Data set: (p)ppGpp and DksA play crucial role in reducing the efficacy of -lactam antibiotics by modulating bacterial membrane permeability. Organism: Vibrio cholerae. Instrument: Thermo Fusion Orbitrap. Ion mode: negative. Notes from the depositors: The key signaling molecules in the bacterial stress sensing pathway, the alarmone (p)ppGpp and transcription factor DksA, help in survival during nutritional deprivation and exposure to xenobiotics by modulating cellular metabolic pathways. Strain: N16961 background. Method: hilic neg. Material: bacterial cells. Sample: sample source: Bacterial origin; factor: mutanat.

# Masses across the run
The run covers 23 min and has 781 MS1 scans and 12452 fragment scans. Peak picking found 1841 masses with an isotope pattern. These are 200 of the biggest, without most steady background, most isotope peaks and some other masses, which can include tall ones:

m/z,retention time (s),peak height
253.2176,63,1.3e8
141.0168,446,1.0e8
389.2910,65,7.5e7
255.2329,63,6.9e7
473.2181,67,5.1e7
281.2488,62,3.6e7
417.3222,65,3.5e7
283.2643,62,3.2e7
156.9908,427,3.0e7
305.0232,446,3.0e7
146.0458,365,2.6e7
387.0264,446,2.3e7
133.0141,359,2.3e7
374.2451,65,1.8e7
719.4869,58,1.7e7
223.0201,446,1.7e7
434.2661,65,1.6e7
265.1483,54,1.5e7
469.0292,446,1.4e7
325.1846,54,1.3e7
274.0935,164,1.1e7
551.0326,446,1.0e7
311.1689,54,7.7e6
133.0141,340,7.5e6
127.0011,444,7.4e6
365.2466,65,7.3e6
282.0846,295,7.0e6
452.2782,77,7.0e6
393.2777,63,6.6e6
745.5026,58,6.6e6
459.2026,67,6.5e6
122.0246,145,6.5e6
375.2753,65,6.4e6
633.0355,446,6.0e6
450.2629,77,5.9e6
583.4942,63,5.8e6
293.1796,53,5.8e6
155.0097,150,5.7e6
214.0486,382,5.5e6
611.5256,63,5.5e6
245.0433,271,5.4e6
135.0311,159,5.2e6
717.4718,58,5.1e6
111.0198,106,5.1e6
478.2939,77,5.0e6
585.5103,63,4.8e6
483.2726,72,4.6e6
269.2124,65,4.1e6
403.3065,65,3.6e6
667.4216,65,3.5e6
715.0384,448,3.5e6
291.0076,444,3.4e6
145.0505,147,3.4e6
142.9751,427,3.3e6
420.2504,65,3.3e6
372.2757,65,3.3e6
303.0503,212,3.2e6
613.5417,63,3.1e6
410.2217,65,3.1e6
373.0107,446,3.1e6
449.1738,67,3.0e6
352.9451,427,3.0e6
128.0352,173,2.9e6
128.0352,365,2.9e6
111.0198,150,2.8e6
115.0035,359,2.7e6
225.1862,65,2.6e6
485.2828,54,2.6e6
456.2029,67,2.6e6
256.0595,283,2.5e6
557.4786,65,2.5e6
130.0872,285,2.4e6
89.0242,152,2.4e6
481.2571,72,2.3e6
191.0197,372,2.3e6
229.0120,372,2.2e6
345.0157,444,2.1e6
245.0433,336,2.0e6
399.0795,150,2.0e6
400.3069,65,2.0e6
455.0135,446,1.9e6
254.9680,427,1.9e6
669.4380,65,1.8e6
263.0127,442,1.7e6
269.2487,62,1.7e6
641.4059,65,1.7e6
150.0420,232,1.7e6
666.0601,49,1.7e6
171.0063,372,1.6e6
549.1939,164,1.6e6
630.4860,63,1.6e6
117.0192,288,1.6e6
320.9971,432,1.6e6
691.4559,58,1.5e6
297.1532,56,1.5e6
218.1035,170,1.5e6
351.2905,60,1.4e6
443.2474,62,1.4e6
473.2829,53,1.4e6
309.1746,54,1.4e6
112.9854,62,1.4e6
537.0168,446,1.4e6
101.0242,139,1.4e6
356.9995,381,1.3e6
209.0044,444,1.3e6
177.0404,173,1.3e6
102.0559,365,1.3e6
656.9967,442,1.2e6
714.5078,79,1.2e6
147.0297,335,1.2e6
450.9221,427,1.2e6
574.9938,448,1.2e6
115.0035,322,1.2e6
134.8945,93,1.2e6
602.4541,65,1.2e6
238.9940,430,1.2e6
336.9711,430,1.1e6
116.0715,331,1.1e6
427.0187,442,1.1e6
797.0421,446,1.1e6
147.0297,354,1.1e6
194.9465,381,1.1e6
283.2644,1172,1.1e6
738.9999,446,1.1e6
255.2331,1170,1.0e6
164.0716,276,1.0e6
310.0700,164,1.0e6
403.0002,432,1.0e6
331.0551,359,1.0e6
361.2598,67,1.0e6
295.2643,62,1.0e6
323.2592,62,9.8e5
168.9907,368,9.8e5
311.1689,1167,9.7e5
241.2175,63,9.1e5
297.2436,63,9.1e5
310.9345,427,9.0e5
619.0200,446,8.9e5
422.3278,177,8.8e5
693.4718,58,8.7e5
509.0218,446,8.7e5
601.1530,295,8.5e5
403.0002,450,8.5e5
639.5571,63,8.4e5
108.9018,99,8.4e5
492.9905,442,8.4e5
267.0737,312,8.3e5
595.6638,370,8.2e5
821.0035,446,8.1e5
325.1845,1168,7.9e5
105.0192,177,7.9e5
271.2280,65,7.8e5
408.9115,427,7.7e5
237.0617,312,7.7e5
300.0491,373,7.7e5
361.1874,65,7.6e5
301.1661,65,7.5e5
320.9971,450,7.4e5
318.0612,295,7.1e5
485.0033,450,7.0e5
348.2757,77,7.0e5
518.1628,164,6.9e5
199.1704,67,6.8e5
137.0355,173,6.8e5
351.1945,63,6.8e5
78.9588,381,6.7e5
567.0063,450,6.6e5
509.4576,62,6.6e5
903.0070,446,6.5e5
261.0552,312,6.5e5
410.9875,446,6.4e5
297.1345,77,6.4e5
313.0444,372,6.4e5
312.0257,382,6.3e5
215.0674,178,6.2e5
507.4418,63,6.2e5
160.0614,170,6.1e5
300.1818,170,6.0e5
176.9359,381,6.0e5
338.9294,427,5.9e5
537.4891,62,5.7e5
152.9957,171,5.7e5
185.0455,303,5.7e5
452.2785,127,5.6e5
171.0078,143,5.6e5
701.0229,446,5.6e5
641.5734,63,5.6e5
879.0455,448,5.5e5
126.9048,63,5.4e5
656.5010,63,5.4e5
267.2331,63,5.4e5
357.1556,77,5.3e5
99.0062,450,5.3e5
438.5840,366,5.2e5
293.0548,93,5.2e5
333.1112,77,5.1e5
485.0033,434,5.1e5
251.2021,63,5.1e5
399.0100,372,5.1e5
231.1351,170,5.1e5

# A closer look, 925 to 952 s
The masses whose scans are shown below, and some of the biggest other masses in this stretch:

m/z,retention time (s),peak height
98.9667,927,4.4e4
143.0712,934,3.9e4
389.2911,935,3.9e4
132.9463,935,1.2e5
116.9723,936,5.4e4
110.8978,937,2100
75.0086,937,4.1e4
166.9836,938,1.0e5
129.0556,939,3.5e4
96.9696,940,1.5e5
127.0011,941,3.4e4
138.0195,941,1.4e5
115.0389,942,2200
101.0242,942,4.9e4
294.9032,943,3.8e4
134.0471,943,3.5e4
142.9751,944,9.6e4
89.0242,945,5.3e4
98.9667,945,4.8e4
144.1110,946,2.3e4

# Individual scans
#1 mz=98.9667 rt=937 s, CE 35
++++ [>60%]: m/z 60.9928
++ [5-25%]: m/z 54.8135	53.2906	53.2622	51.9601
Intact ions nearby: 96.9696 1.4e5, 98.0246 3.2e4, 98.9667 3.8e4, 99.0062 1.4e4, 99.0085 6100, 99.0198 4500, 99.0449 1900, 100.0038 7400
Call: Tentative composition CH2ClO3-. What was isolated is the M+2 isotope of that ion.

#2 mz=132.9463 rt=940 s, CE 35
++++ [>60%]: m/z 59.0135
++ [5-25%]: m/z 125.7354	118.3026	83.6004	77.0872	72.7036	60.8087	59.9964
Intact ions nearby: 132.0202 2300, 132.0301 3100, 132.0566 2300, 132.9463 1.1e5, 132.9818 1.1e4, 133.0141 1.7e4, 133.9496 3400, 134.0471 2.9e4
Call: Tentative composition CH3Cl2O3-. Another ion of the same compound would help confirm this. Much of the strong signal is not assigned to this ion.

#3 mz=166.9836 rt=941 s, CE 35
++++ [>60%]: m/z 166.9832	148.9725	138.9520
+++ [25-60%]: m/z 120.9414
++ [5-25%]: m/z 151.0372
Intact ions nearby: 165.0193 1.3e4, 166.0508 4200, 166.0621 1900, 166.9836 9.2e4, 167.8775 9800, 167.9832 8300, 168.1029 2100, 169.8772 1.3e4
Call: Likely inorganic or metal-containing ion.

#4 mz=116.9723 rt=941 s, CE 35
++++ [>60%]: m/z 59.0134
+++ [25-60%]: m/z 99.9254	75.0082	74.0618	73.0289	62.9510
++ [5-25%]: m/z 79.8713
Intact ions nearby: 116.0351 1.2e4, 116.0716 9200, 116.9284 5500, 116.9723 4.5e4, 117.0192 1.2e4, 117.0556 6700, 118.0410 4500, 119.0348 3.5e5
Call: No confident formula. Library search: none.

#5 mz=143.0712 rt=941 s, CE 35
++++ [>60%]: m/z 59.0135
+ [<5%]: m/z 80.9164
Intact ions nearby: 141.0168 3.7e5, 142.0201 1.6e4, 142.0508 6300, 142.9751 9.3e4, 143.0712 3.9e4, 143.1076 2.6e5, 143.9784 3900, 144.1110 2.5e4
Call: Likely formula C7H12O3 ([M-H]-, ion C7H11O3-). The spectrum may be mixed.

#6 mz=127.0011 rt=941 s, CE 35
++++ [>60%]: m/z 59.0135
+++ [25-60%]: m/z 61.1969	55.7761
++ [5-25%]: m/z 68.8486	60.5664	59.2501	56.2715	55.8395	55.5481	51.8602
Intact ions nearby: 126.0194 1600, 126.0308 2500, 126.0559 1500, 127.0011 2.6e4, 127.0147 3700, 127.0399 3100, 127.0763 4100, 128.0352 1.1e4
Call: Ion formula C3H4NaO4-; adduct and structure open. Another ion of the same compound would help confirm this. Much of the strong signal is not assigned to this ion.

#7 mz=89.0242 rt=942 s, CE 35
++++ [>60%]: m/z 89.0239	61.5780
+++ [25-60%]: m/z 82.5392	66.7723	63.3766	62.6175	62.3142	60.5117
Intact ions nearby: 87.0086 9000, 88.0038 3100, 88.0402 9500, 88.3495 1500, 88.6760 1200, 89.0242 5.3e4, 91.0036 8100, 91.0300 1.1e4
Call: Tentative composition C3H5O3-. May be an in-source fragment. Much of the strong signal is not assigned to this ion.

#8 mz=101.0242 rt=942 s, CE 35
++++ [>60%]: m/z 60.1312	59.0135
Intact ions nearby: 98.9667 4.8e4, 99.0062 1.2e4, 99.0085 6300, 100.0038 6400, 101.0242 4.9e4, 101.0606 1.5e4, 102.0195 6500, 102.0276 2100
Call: Precursor loses C2H2O to 59.0135. Ion formula C4H5O3-; adduct and structure open. A better scan would help confirm this.

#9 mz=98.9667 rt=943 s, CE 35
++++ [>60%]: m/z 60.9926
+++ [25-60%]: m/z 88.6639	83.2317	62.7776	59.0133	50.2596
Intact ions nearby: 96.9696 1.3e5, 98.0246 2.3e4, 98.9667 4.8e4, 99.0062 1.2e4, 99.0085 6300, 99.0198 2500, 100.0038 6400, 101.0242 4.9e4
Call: Tentative composition CH2ClO3-. What was isolated is the M+2 isotope of that ion.

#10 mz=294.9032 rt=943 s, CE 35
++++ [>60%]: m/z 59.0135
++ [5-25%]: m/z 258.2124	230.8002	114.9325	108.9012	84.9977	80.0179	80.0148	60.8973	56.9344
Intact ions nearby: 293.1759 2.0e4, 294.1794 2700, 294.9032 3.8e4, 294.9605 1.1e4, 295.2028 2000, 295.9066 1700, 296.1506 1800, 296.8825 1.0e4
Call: Probably not a sample metabolite as such: salt cluster ion, C4H6O8ClK2-. A better scan would help confirm this.

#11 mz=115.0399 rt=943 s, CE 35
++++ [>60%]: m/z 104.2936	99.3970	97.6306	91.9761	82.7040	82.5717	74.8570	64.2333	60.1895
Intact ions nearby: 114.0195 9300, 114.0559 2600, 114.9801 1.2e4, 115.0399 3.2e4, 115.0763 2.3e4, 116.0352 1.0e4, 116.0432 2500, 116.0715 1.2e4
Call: Tentative composition C5H7O3-. A better scan would help confirm this. Much of the strong signal is not assigned to this ion. The spectrum may be mixed.

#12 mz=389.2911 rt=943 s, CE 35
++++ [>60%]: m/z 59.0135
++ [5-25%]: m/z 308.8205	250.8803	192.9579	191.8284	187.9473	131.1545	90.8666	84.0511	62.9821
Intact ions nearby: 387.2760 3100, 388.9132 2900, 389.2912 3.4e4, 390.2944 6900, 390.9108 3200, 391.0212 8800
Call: Tentative composition C21H41O6-.

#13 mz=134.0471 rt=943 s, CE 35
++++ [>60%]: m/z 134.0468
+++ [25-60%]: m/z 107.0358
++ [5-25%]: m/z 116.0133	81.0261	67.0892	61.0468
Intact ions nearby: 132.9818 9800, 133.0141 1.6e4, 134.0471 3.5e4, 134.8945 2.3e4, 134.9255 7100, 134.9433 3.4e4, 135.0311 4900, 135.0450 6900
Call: Precursor loses HCN to 107.0358. Ion formula C5H4N5-; adduct and structure open.

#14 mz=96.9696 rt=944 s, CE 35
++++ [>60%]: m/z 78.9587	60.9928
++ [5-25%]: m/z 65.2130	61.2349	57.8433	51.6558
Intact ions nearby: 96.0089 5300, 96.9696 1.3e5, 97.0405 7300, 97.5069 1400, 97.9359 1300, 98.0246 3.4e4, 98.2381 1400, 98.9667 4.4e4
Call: Precursor loses H2O to 78.9587, HCl to 60.9928. Likely formula CH3ClO3 ([M-H]-, ion CH2ClO3-). A better scan would help confirm this.
Structure candidates, most likely first:
- chloromethanetriol, OC(O)(O)Cl as [M-H]- (0.23)
- Carbonic acid, O=C(O)O as [M+Cl]- (0.06)
- something else (0.71)

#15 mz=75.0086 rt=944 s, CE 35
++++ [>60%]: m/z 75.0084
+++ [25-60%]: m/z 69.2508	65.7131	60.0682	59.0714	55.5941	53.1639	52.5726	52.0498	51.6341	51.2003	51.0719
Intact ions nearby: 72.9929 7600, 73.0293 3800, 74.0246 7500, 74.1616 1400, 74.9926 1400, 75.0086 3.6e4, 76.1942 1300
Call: Ion formula C2H3O3-; adduct and structure open. A better scan would help confirm this. Much of the strong signal is not assigned to this ion.

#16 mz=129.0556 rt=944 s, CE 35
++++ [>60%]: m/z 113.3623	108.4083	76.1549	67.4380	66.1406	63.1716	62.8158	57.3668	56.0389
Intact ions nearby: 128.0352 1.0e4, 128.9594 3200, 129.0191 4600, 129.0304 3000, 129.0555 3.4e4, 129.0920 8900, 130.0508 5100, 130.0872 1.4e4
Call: Tentative composition C6H9O3-. A better scan would help confirm this. Much of the strong signal is not assigned to this ion.

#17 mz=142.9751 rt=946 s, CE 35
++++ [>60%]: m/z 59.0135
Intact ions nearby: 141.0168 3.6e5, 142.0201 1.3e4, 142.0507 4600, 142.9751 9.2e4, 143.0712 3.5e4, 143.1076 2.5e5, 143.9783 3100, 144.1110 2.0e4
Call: Tentative composition C2H4ClO5-. Another ion of the same compound would help confirm this. The spectrum may be mixed.

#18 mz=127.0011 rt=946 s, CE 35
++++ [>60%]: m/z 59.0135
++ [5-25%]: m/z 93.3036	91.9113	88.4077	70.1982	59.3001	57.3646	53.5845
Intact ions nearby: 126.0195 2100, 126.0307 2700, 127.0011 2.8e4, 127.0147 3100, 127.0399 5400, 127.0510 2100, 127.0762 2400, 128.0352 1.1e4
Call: Ion formula C3H4NaO4-; adduct and structure open. Another ion of the same compound would help confirm this. Much of the strong signal is not assigned to this ion.

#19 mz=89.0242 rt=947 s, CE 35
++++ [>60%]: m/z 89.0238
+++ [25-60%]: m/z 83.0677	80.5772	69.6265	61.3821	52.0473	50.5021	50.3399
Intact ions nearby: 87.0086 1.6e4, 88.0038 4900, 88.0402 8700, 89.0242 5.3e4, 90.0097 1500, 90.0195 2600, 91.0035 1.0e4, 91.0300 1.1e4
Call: Tentative composition C3H5O3-. May be an in-source fragment. Much of the strong signal is not assigned to this ion.

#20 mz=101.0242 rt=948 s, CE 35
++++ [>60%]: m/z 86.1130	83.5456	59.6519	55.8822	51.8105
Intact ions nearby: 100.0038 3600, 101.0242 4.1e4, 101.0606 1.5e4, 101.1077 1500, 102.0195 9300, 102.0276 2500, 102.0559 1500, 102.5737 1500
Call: Ion formula C4H5O3-; adduct and structure open. A better scan would help confirm this. Much of the strong signal is not assigned to this ion.

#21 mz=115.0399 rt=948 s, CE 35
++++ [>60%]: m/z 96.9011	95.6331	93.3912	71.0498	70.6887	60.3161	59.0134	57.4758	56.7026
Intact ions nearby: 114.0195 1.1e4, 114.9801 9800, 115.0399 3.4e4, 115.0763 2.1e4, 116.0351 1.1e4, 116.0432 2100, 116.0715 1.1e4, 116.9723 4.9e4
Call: Precursor loses CO2 to 71.0498. Likely formula C5H8O3 ([M-H]-, ion C5H7O3-). Much of the strong signal is not assigned to this ion.

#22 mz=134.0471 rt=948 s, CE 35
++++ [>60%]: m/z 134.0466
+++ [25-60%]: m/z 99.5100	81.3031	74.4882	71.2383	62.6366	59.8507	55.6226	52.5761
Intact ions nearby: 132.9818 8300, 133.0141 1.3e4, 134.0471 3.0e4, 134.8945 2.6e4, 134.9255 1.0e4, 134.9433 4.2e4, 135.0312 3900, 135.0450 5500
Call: Ion formula C5H4N5-; adduct and structure open. A better scan would help confirm this. Much of the strong signal is not assigned to this ion.

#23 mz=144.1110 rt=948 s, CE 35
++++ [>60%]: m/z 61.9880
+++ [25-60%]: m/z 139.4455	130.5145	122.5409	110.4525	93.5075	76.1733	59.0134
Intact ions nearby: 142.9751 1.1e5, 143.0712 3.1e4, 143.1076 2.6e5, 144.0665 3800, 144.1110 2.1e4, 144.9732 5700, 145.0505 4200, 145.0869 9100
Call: Ion formula C8H15O2-; adduct and structure open. What was isolated is the M+1 isotope of that ion.

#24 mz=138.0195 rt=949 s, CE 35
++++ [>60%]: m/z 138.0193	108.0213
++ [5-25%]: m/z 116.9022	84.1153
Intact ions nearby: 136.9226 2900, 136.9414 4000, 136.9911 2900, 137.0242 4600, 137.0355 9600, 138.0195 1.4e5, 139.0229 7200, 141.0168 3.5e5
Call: Likely formula C6H5NO3 ([M-H]-, ion C6H4NO3-).

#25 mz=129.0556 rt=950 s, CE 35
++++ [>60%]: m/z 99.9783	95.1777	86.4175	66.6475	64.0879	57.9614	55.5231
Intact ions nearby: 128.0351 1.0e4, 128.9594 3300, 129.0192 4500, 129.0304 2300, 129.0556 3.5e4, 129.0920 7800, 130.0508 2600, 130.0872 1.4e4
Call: Tentative composition C6H9O3-. Much of the strong signal is not assigned to this ion.

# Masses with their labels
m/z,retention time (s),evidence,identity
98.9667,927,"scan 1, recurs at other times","perhaps an isotope peak of CH2ClO3- (perhaps background, or a peak's tail)"
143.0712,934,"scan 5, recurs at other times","probably C7H12O3 [M-H]- (the spectrum may be mixed) (perhaps background, or a peak's tail)"
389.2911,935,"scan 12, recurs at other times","tentatively C21H41O6- (perhaps background, or a peak's tail)"
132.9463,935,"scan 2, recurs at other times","tentatively CH3Cl2O3- (the spectrum may be mixed) (perhaps background, or a peak's tail)"
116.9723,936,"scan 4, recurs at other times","unknown (perhaps background, or a peak's tail)"
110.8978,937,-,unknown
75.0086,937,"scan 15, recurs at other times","probably C2H3O3- (the spectrum may be mixed) (perhaps background, or a peak's tail)"
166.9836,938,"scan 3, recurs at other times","probably an inorganic or metal-containing ion (perhaps background, or a peak's tail)"
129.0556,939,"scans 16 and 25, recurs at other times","tentatively C6H9O3- (the spectrum may be mixed) (perhaps background, or a peak's tail)"
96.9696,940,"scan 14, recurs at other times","probably CH3ClO3 [M-H]- (perhaps background, or a peak's tail)"
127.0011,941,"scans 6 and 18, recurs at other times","probably C3H4NaO4- (the spectrum may be mixed) (perhaps background, or a peak's tail)"
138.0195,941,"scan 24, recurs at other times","probably C6H5NO3 [M-H]- (perhaps background, or a peak's tail)"
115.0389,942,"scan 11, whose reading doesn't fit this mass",unknown
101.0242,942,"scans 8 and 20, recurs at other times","probably C4H5O3- (perhaps background, or a peak's tail)"
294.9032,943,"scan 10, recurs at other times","probably a salt cluster ion (perhaps background, or a peak's tail)"
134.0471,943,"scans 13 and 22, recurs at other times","probably C5H4N5- (perhaps background, or a peak's tail)"
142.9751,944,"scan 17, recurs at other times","tentatively C2H4ClO5- (the spectrum may be mixed) (perhaps background, or a peak's tail)"
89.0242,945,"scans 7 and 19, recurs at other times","tentatively C3H5O3- (the spectrum may be mixed) (perhaps background, or a peak's tail)"
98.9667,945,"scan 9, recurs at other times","perhaps an isotope peak of CH2ClO3- (perhaps background, or a peak's tail)"
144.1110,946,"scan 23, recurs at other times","perhaps an isotope peak of C8H15O2- (perhaps background, or a peak's tail)"